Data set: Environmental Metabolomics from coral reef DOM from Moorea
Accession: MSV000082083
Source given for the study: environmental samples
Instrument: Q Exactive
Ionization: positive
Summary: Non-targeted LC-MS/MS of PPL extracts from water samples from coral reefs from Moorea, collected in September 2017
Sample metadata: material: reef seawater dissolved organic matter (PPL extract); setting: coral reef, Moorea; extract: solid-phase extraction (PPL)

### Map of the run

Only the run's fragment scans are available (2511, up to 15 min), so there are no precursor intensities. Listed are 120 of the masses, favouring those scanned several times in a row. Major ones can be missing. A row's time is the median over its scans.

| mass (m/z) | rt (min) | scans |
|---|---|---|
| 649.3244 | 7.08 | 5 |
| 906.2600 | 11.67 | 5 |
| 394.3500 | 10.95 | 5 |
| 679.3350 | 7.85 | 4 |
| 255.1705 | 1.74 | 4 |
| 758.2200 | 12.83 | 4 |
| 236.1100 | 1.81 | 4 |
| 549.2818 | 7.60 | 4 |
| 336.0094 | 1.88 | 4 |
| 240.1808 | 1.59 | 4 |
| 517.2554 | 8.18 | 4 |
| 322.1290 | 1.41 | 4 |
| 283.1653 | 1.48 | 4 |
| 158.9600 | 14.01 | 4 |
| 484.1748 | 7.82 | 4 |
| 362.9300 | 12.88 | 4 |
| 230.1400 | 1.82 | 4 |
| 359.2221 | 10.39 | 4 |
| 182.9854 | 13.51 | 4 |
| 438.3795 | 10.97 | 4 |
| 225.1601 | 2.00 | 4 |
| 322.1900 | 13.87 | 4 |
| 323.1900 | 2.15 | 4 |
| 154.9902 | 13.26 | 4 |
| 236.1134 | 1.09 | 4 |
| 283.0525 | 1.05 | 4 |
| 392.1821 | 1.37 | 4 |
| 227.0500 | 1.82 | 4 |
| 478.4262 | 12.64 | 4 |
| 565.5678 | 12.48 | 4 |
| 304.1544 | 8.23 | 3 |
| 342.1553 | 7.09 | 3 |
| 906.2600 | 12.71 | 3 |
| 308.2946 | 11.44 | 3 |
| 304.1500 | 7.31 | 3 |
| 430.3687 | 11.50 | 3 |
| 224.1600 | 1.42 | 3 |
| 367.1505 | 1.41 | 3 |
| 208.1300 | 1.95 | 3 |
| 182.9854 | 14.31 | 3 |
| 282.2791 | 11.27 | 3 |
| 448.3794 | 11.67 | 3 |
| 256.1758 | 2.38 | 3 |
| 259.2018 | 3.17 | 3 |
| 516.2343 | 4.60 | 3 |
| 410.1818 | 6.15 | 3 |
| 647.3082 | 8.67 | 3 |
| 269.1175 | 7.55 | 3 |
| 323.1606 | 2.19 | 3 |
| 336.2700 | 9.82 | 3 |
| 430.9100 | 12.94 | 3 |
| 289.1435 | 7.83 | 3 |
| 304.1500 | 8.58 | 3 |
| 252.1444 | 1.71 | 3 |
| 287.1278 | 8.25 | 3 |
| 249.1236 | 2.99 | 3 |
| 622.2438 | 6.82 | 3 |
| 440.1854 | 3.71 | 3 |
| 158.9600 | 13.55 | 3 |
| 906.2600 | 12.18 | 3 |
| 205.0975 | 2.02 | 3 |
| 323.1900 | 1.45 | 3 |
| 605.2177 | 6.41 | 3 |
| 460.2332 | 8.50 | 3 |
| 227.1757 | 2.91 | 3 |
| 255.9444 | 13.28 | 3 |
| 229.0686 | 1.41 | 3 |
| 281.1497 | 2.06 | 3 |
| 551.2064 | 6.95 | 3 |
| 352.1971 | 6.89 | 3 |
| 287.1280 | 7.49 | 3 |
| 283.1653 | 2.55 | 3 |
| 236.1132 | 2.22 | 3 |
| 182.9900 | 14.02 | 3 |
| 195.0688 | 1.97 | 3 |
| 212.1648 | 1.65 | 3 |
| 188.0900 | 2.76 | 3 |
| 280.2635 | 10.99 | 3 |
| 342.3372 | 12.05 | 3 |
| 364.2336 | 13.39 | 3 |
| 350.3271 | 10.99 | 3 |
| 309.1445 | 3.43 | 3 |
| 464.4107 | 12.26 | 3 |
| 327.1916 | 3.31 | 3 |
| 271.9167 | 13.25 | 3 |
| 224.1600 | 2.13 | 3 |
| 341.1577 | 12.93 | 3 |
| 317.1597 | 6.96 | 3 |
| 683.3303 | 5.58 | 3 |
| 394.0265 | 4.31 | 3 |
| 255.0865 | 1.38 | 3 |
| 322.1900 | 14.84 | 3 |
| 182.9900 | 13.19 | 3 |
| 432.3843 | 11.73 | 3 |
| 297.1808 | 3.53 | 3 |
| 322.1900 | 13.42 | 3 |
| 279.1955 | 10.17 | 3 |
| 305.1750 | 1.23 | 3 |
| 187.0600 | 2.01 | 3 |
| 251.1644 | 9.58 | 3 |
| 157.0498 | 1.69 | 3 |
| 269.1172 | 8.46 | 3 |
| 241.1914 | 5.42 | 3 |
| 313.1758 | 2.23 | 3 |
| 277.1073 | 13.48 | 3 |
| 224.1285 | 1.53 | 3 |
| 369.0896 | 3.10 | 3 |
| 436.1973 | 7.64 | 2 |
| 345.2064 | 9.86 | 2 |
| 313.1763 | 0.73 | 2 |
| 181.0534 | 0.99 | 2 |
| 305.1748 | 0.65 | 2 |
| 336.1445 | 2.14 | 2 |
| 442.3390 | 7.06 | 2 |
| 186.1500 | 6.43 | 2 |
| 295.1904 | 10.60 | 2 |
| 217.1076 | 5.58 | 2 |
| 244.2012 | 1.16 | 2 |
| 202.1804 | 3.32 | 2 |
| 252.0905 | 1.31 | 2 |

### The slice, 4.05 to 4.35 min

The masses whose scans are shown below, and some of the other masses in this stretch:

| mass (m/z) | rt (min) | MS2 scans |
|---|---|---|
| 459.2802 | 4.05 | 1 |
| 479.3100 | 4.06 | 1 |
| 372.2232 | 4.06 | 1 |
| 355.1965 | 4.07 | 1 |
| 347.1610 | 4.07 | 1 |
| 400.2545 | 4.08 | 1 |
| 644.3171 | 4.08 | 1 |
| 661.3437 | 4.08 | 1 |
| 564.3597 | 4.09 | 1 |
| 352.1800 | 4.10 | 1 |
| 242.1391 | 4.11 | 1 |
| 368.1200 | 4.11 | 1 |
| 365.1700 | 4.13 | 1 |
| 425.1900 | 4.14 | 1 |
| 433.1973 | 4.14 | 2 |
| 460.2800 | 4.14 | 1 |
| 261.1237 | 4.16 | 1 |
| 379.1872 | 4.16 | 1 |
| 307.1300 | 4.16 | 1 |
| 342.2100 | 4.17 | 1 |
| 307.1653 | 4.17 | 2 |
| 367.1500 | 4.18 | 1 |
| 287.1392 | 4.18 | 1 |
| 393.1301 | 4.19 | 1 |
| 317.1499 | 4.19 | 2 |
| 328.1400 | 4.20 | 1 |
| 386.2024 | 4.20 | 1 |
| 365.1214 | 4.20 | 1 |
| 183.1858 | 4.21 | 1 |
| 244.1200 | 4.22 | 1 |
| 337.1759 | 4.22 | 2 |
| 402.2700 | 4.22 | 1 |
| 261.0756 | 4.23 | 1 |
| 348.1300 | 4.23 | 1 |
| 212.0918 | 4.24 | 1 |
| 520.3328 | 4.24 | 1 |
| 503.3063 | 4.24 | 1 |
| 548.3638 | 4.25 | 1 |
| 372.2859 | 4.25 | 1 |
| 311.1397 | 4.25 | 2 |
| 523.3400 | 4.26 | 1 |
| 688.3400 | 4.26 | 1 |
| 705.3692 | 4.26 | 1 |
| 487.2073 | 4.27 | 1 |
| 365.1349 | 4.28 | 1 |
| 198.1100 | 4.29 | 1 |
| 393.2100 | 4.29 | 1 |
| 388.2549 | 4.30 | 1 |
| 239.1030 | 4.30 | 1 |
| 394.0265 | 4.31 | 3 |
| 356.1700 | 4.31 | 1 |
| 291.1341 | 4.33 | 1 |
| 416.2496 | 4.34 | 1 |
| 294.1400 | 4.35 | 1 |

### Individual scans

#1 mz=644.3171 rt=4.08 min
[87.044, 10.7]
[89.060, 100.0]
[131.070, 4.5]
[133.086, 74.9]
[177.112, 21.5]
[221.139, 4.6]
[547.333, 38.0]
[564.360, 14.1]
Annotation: [M+NH4]+ of C24H50O16S; best candidate, uncertain: O=S(=O)(O)OCCOCCOCCOCCOCCOCCOCCOCCOCCOCCOCCOCCO. (p = 0.64).
Possible structures for C24H50O16S [M+NH4]+ (probability):
- O=S(=O)(O)OCCOCCOCCOCCOCCOCCOCCOCCOCCOCCOCCOCCO, p=0.64
- none of these, p=0.36
Assigned peaks:
- 87.044 C4H7O2+
- 89.060 C4H9O2+
- 131.070 C6H11O3+
- 133.086 C6H13O3+
- 177.112 C8H17O4+
- 221.139 C10H21O5+
- 547.333 C24H51O13+ (H3NO3S lost)

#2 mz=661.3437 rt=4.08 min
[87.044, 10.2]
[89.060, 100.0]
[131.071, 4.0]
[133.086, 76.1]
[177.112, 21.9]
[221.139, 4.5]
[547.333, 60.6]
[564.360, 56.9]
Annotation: Tentative composition C24H57N2O16S+. Another ion of the same compound would help confirm this. (p = 0.76).
Assigned peaks:
- 87.044 C4H7O2+
- 89.060 C4H9O2+
- 131.071 C6H11O3+
- 133.086 C6H13O3+
- 177.112 C8H17O4+
- 221.139 C10H21O5+

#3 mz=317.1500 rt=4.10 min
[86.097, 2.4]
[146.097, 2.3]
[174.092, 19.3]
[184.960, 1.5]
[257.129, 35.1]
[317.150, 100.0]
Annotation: The ion is C17H21N2O4+. (p = 0.99).
Assigned peaks:
- 86.097 C5H12N+
- 146.097 C10H12N+ (C7H9NO4 lost)
- 174.092 C11H12NO+ (C6H9NO3 lost)
- 257.129 C15H17N2O2+ (C2H4O2 lost)
- 317.150 C17H21N2O4+ (precursor)

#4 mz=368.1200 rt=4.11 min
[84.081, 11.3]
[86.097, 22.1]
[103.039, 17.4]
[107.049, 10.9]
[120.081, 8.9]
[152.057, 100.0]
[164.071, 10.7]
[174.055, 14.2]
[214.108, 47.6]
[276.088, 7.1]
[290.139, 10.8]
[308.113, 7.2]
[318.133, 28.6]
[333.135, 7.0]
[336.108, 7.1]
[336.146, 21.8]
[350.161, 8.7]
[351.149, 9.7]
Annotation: Low-mass fragments fit 120.081 C8H10N+, 107.049 C7H7O+, 103.039 C4H7O3+, 86.097 C5H12N+, 84.081 C5H10N+. Possible markers: 86.097 (leucine or isoleucine immonium). No formula scored well. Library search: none.

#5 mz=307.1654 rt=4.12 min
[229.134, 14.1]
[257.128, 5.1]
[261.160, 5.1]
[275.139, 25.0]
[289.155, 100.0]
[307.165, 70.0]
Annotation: C16H23N2O4+; most likely C16H22N2O4 as [M+H]+. No structure assigned. (p = 0.92).
Assigned peaks:
- 229.134 C14H17N2O+ (C2H6O3 lost)
- 257.128 C15H17N2O2+
- 261.160 C15H21N2O2+ (CH2O2 lost)
- 275.139 C15H19N2O3+ (CH4O lost)
- 289.155 C16H21N2O3+ (H2O lost)
- 307.165 C16H23N2O4+ (precursor)

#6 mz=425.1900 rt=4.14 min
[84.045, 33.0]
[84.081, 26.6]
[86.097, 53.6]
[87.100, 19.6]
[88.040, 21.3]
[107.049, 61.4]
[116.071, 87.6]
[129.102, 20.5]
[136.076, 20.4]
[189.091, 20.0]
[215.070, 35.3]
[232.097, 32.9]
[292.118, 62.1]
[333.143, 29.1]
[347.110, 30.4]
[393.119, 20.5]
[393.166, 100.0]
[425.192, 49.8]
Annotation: Low-mass fragments fit 136.076 C8H10NO+, 129.102 C6H13N2O+, 116.071 C5H10NO2+, 107.049 C7H7O+, 88.040 C3H6NO2+, 86.097 C5H12N+, 84.081 C5H10N+, 84.045 C4H6NO+. Possible markers: 136.076 (tyrosine immonium), 86.097 (leucine or isoleucine immonium), 84.081 (lysine or pipecolate immonium). Candidate ion formulas, none certain: C19H26N6NaO4+, score 0.44. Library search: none.

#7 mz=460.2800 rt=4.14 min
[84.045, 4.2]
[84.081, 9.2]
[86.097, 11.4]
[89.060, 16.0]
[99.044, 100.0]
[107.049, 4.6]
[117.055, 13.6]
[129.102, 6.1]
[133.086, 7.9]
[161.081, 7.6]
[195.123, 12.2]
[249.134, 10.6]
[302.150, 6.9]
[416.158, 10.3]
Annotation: Tentative composition C21H44NNaO6P+. The call may need more than this one scan. (p = 0.65).
Assigned peaks:
- 84.045 C4H6NO+
- 84.081 C5H10N+
- 86.097 C5H12N+
- 99.044 C5H7O2+
- 107.049 C7H7O+
- 117.055 C5H9O3+
- 302.150 C12H26NNaO4P+ (C9H18O2 lost)

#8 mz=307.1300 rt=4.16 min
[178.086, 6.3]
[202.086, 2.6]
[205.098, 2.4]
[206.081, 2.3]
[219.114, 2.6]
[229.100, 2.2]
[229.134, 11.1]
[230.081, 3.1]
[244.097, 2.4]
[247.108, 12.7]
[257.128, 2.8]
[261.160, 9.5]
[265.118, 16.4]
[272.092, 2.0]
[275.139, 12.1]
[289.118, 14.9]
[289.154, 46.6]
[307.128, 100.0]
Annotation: Tentative composition C15H19N2O5+.

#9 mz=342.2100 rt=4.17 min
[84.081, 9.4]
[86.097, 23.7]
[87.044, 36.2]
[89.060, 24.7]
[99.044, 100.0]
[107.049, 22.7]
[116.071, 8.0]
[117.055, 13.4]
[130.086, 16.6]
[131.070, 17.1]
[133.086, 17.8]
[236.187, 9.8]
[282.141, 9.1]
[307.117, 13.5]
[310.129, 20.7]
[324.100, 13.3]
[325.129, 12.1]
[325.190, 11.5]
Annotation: Low-mass fragments fit 133.086 C6H13O3+, 131.070 C6H11O3+, 130.086 C6H12NO2+, 117.055 C5H9O3+, 116.071 C5H10NO2+, 107.049 C7H7O+, 99.044 C5H7O2+, 89.060 C4H9O2+, 87.044 C4H7O2+, 86.097 C5H12N+, 84.081 C5H10N+. Possible markers: 133.086 (polyethylene glycol unit), 89.060 (polyethylene glycol unit), 86.097 (leucine or isoleucine immonium). No formula scored well. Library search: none.

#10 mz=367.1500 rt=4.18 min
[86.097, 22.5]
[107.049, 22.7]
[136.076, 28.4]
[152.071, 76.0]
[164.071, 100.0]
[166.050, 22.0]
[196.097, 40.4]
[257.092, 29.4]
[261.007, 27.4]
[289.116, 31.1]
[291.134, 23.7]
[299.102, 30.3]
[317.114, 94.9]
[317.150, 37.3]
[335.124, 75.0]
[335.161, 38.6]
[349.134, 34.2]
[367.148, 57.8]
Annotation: Neutral losses: CH4O to 335.124, C8H13NO5 to 164.071. Candidate ion formulas, none certain: C17H23N2O7+, score 0.51. The first would be C17H22N2O7 as [M+H]+. Assuming C17H23N2O7+: assigned ions: 335.124 C16H19N2O6+, 317.114 C16H17N2O5+, 299.102 C16H15N2O4+, 291.134 C15H19N2O4+, 257.092 C14H13N2O3+, 196.097 C10H14NO3+, 166.050 C8H8NO3+, 164.071 C9H10NO2+, 152.071 C8H10NO2+, 136.076 C8H10NO+, 107.049 C7H7O+, 86.097 C5H12N+. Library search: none.

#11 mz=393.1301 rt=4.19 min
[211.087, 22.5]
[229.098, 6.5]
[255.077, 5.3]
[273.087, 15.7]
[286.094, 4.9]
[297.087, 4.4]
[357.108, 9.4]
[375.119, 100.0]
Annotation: C18H21N2O8+; most likely C18H20N2O8 as [M+H]+. No structure assigned. (p = 0.84).
Assigned peaks:
- 211.087 C13H11N2O+ (C5H10O7 lost)
- 229.098 C13H13N2O2+ (C5H8O6 lost)
- 255.077 C14H11N2O3+ (C4H10O5 lost)
- 273.087 C14H13N2O4+ (C4H8O4 lost)
- 297.087 C16H13N2O4+
- 357.108 C18H17N2O6+ (2 H2O lost)
- 375.119 C18H19N2O7+ (H2O lost)

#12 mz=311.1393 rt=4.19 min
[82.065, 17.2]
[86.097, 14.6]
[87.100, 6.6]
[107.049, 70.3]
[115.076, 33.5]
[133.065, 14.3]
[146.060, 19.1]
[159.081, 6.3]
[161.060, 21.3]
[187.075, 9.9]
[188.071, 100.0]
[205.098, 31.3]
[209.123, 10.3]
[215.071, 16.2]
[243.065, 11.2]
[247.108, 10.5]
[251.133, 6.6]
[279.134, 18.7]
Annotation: [M+H]+ of C18H18N2O3; a weak lead is O=C(O)C(Cc1c[nH]c2ccccc12)NCc1ccc(O)cc1 or something close to it. (p = 0.52).
Possible structures for C18H18N2O3 [M+H]+ (probability):
- O=C(O)C(Cc1c[nH]c2ccccc12)NCc1ccc(O)cc1, p=0.16
- none of these, p=0.84
Assigned peaks:
- 82.065 C5H8N+
- 86.097 C5H12N+
- 107.049 C7H7O+
- 115.076 C6H11O2+ (C12H8N2O lost)
- 133.065 C9H9O+ (C9H10N2O2 lost)
- 146.060 C9H8NO+ (C9H11NO2 lost)
- 159.081 C11H11O+ (C7H8N2O2 lost)
- 161.060 C10H9O2+ (C8H10N2O lost)
- 187.075 C12H11O2+ (C6H8N2O lost)
- 188.071 C11H10NO2+ (C7H9NO lost)
- 205.098 C11H13N2O2+ (C7H6O lost)
- 215.071 C13H11O3+ (C5H8N2 lost)
- 247.108 C13H15N2O3+ (C5H4 lost)

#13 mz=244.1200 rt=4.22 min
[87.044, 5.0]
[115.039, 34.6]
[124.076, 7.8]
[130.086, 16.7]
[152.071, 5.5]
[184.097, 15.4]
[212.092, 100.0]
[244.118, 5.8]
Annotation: C11H18NO5+; most likely C11H17NO5 as [M+H]+. No structure assigned. (p = 0.84).
Assigned peaks:
- 87.044 C4H7O2+ (C7H11NO3 lost)
- 115.039 C5H7O3+ (C6H11NO2 lost)
- 124.076 C7H10NO+ (C4H8O4 lost)
- 130.086 C6H12NO2+ (C5H6O3 lost)
- 152.071 C8H10NO2+ (C3H8O3 lost)
- 184.097 C9H14NO3+ (C2H4O2 lost)
- 212.092 C10H14NO4+ (CH4O lost)
- 244.118 C11H18NO5+ (precursor)

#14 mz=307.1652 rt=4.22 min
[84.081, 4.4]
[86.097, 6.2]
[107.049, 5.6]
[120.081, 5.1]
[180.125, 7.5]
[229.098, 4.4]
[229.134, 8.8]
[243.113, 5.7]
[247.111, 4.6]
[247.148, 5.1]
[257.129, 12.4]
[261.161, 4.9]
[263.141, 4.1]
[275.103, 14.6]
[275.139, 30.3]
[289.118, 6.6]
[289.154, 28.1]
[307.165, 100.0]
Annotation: C16H23N2O4+; most likely C16H22N2O4 as [M+H]+. No structure assigned. (p = 0.78).
Possible structures for C16H22N2O4 [M+H]+ (probability):
- Diatretol, COC1(CC(C)C)NC(=O)C(O)(Cc2ccccc2)NC1=O, p=0.10
- none of these, p=0.90
Assigned peaks:
- 84.081 C5H10N+
- 86.097 C5H12N+
- 107.049 C7H7O+
- 120.081 C8H10N+ (C8H13NO4 lost)
- 229.098 C13H13N2O2+
- 229.134 C14H17N2O+ (C2H6O3 lost)
- 243.113 C14H15N2O2+
- 257.129 C15H17N2O2+
- 261.161 C15H21N2O2+ (CH2O2 lost)
- 275.139 C15H19N2O3+ (CH4O lost)
- 289.154 C16H21N2O3+ (H2O lost)
- 307.165 C16H23N2O4+ (precursor)

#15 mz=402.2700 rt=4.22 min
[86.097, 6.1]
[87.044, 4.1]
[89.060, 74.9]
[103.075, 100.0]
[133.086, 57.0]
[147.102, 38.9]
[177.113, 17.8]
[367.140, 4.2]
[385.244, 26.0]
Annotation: [M+NH4]+ of C17H36O9, probably COCCOCCOCCOCCOCCOCCOCCOCCO. (p = 0.76). Likely class: Organooxygen compounds.
Possible structures for C17H36O9 [M+NH4]+ (probability):
- COCCOCCOCCOCCOCCOCCOCCOCCO, p=0.76
- none of these, p=0.24
Assigned peaks:
- 87.044 C4H7O2+
- 89.060 C4H9O2+
- 103.075 C5H11O2+ (*CCOCCOC)
- 133.086 C6H13O3+
- 147.102 C7H15O3+ (*CCOCCOCCOC)
- 177.113 C8H17O4+
- 385.244 C17H37O9+ (NH3 lost)

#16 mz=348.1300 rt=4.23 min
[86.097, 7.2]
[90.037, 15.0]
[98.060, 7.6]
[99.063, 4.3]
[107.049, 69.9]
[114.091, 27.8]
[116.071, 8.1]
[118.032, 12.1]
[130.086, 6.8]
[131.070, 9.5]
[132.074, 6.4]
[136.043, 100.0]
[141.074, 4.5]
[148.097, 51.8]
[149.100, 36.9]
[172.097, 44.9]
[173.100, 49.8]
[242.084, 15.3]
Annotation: Neutral losses: C6H8O6 to 172.097. Low-mass fragments fit 172.097 C8H14NO3+, 148.097 C6H14NO3+, 131.070 C6H11O3+, 130.086 C6H12NO2+, 116.071 C5H10NO2+, 114.091 C6H12NO+, 107.049 C7H7O+, 98.060 C5H8NO+, 86.097 C5H12N+. Candidate ion formulas, none certain: C15H26NO4S2+, score 0.39. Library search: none.

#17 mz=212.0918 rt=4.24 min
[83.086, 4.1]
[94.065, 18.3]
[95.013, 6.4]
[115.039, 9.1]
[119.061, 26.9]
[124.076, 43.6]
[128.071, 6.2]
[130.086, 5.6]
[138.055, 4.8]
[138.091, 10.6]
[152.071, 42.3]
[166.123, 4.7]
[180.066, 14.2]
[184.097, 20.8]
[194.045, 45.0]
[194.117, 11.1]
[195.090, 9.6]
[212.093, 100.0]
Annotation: The ion is C10H14NO4+. (p = 0.93).
Assigned peaks:
- 83.086 C6H11+ (C4H3NO4 lost)
- 94.065 C6H8N+ (C4H6O4 lost)
- 95.013 C5H3O2+ (C5H11NO2 lost)
- 115.039 C5H7O3+ (C5H7NO lost)
- 124.076 C7H10NO+ (C3H4O3 lost)
- 128.071 C6H10NO2+ (C4H4O2 lost)
- 130.086 C6H12NO2+ (C4H2O2 lost)
- 138.055 C7H8NO2+ (C3H6O2 lost)
- 138.091 C8H12NO+ (C2H2O3 lost)
- 152.071 C8H10NO2+ (C2H4O2 lost)
- 180.066 C9H10NO3+ (CH4O lost)
- 184.097 C9H14NO3+ (CO lost)
- 212.093 C10H14NO4+ (precursor)

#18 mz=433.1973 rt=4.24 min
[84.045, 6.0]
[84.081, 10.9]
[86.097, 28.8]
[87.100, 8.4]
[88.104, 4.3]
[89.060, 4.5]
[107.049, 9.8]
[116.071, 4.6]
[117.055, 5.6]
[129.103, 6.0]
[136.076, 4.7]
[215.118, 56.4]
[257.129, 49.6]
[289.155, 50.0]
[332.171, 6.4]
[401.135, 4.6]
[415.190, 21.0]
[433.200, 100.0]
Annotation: Tentative composition C22H29N2O7+. (p = 0.82).
Assigned peaks:
- 84.045 C4H6NO+
- 84.081 C5H10N+
- 86.097 C5H12N+
- 89.060 C4H9O2+
- 107.049 C7H7O+
- 116.071 C5H10NO2+
- 117.055 C5H9O3+
- 129.103 C6H13N2O+
- 136.076 C8H10NO+
- 215.118 C13H15N2O+
- 257.129 C15H17N2O2+ (C7H12O5 lost)
- 289.155 C16H21N2O3+ (C6H8O4 lost)
- 433.200 C22H29N2O7+ (precursor)

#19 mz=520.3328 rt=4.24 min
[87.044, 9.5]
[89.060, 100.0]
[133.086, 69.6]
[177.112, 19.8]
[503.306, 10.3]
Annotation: Level 2: undecaethylene glycol | C22H46O12 | [M+NH4]+ | OCCOCCOCCOCCOCCOCCOCCOCCOCCOCCOCCO.
Assigned peaks:
- 87.044 C4H7O2+
- 89.060 C4H9O2+ (*CCOCCO)
- 133.086 C6H13O3+ (*CCOCCOCCO)
- 177.112 C8H17O4+ (*CCOCCOCCOCCO)
- 503.306 C22H47O12+ (NH3 lost)

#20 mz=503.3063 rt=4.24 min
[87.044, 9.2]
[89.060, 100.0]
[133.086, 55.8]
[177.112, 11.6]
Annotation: Elutes with scan 19, and together they fit one molecule, C22H46O12, as [M+NH4]+ there and [M+H]+ here. C22H46O12, seen as [M+H]+. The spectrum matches undecaethylene glycol, O(CCOCCOCCO)CCOCCOCCOCCOCCOCCOCCOCCO (MSI level 2). Isomers are not excluded.
Assigned peaks:
- 87.044 C4H7O2+
- 89.060 C4H9O2+ (*CCOCCO)
- 133.086 C6H13O3+ (*CCOCCOCCO)
- 177.112 C8H17O4+ (*CCOCCOCCOCCO)

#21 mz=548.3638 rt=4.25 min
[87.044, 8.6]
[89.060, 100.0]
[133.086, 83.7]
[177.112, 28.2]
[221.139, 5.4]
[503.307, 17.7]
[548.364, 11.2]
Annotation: C24H54NO12+; most likely C24H50O12 as [M+NH4]+. No structure assigned. (p = 0.94). Likely class: Organooxygen compounds.
Possible structures for C24H50O12 [M+NH4]+ (probability):
- CCOCCOCCOCCOCCOCCOCCOCCOCCOCCOCCOCCO (in silico), p=0.13
- none of these, p=0.87
Assigned peaks:
- 87.044 C4H7O2+
- 89.060 C4H9O2+
- 133.086 C6H13O3+
- 177.112 C8H17O4+
- 221.139 C10H21O5+
- 503.307 C22H47O12+ (C2H7N lost)
- 548.364 C24H54NO12+ (precursor)

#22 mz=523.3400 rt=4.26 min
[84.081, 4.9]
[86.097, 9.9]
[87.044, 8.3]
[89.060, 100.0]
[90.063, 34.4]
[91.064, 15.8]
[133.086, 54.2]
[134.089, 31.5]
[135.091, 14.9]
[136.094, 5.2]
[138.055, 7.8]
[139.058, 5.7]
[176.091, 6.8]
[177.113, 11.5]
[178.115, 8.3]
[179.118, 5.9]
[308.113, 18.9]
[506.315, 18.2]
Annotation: Neutral losses: NH3 to 506.315. Low-mass fragments fit 138.055 C7H8NO2+, 133.086 C6H13O3+, 89.060 C4H9O2+, 87.044 C4H7O2+, 86.097 C5H12N+. Possible markers: 133.086 (polyethylene glycol unit), 89.060 (polyethylene glycol unit). No formula scored well. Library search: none.

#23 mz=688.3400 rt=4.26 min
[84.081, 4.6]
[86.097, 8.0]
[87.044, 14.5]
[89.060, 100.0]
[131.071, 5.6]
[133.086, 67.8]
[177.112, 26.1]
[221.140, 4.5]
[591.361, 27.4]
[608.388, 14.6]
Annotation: Tentative composition C26H58NO17S+. (p = 0.61).
Possible structures for C26H54O17S [M+NH4]+ (probability):
- O=S(=O)(O)OCCOCCOCCOCCOCCOCCOCCOCCOCCOCCOCCOCCOCCO, p=0.49
- none of these, p=0.51
Assigned peaks:
- 87.044 C4H7O2+
- 89.060 C4H9O2+
- 131.071 C6H11O3+
- 133.086 C6H13O3+
- 177.112 C8H17O4+
- 591.361 C26H55O14+ (H3NO3S lost)

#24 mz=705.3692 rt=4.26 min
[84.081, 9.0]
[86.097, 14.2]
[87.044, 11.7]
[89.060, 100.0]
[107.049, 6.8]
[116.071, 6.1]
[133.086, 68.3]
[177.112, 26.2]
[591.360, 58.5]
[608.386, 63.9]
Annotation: Low-mass fragments fit 133.086 C6H13O3+, 116.071 C5H10NO2+, 107.049 C7H7O+, 89.060 C4H9O2+, 87.044 C4H7O2+, 86.097 C5H12N+, 84.081 C5H10N+. Possible markers: 133.086 (polyethylene glycol unit), 89.060 (polyethylene glycol unit). No formula scored well. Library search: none.

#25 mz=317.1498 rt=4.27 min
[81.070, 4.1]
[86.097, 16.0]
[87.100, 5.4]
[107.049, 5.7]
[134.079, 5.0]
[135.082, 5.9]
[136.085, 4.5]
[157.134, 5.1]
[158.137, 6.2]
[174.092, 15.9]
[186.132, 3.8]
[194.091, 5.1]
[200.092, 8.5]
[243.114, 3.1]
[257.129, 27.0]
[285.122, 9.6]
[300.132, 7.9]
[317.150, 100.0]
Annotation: C17H21N2O4+; most likely C17H20N2O4 as [M+H]+. No structure assigned. (p = 0.77).
Assigned peaks:
- 81.070 C6H9+
- 86.097 C5H12N+
- 107.049 C7H7O+
- 174.092 C11H12NO+ (C6H9NO3 lost)
- 200.092 C9H14NO4+ (C8H7N lost)
- 243.114 C14H15N2O2+ (C3H6O2 lost)
- 257.129 C15H17N2O2+ (C2H4O2 lost)
- 317.150 C17H21N2O4+ (precursor)

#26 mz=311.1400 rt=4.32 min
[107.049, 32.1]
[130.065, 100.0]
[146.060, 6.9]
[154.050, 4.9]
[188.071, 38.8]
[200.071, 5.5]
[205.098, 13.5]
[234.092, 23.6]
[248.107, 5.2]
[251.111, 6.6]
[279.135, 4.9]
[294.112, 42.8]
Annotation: The ion is C18H19N2O3+. (p = 1.00).
Assigned peaks:
- 107.049 C7H7O+
- 130.065 C9H8N+ (C9H11NO3 lost)
- 146.060 C9H8NO+ (C9H11NO2 lost)
- 154.050 C7H8NO3+ (C11H11N lost)
- 188.071 C11H10NO2+ (C7H9NO lost)
- 200.071 C12H10NO2+ (C6H9NO lost)
- 205.098 C11H13N2O2+ (C7H6O lost)
- 234.092 C16H12NO+ (C2H7NO2 lost)
- 248.107 C17H14NO+ (CH5NO2 lost)
- 294.112 C18H16NO3+ (NH3 lost)

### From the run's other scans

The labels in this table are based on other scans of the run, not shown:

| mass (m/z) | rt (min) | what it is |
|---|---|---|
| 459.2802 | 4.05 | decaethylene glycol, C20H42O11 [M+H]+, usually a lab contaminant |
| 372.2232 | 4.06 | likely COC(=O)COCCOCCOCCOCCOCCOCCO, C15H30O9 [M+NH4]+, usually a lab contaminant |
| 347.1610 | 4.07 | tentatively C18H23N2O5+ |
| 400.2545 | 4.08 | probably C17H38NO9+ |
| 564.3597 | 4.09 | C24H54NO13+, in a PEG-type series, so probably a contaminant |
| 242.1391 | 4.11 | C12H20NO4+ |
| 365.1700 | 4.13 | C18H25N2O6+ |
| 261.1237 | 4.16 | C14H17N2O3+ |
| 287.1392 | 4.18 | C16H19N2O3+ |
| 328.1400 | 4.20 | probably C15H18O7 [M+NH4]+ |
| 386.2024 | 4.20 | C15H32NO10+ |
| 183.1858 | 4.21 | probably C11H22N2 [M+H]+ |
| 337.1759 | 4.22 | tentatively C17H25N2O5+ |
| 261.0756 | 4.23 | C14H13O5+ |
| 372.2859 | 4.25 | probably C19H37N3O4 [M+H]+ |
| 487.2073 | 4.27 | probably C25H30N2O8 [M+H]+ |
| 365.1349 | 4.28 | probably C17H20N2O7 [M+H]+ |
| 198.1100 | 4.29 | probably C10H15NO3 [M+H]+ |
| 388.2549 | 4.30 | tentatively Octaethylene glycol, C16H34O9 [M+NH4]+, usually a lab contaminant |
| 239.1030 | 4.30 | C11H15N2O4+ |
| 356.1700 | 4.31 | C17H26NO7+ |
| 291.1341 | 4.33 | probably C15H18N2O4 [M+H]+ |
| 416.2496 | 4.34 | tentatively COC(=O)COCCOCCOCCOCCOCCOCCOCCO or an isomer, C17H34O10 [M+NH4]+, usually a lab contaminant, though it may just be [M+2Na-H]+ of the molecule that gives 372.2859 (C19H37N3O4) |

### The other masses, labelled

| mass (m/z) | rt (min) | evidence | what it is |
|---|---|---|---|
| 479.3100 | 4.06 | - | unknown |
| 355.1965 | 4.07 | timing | probably [M+H]+ of the molecule that gives 372.2232 (likely COC(=O)COCCOCCOCCOCCOCCOCCO), usually a lab contaminant |
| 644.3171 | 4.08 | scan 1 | tentatively O=S(=O)(O)OCCOCCOCCOCCOCCOCCOCCOCCOCCOCCOCCOCCO, C24H50O16S [M+NH4]+, usually a lab contaminant |
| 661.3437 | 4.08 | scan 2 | tentatively C24H57N2O16S+ |
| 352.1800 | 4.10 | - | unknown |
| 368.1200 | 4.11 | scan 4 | unknown |
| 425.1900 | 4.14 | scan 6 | unknown |
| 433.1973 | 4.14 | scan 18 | tentatively C22H29N2O7+ |
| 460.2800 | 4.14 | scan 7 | tentatively C21H44NNaO6P+ |
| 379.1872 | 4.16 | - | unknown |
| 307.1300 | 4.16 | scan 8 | tentatively C15H19N2O5+ |
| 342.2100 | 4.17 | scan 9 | unknown |
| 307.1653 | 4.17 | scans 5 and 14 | probably C16H22N2O4 [M+H]+ |
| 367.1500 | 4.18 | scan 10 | unknown |
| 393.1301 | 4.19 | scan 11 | probably C18H20N2O8 [M+H]+ |
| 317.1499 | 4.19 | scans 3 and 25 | probably C17H20N2O4 [M+H]+ |
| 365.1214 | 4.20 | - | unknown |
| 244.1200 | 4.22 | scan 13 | probably C11H17NO5 [M+H]+ |
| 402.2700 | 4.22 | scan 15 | likely COCCOCCOCCOCCOCCOCCOCCOCCO, C17H36O9 [M+NH4]+, usually a lab contaminant |
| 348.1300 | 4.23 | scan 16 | unknown |
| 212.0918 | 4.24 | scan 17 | C10H14NO4+ |
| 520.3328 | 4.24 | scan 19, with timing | probably [M+NH4]+ of the molecule that gives 503.3063 (putatively undecaethylene glycol), usually a lab contaminant |
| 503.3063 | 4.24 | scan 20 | putatively undecaethylene glycol, C22H46O12 [M+H]+, usually a lab contaminant |
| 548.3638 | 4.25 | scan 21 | probably C24H50O12 [M+NH4]+ |
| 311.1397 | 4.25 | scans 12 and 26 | tentatively O=C(O)C(Cc1c[nH]c2ccccc12)NCc1ccc(O)cc1 or an isomer, C18H18N2O3 [M+H]+ |
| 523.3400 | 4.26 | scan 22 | unknown |
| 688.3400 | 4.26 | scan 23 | tentatively C26H58NO17S+ |
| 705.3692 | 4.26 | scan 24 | unknown |
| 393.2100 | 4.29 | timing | probably [M+Na]+ of the molecule that gives 388.2549 (tentatively Octaethylene glycol), usually a lab contaminant |
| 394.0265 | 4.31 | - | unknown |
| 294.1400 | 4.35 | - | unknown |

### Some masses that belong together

- At 4.06 min, 2 masses probably come from one molecule, likely COC(=O)COCCOCCOCCOCCOCCOCCO (C15H30O9), usually a lab contaminant: 372.2232 [M+NH4]+ and 355.1965 [M+H]+.
- At 4.24 min, 2 masses probably come from one molecule, putatively undecaethylene glycol (C22H46O12), usually a lab contaminant: 503.3063 [M+H]+ and 520.3328 [M+NH4]+.
- At 4.30 min, 2 masses probably come from one molecule, tentatively Octaethylene glycol (C16H34O9), usually a lab contaminant: 388.2549 [M+NH4]+ and 393.2100 [M+Na]+.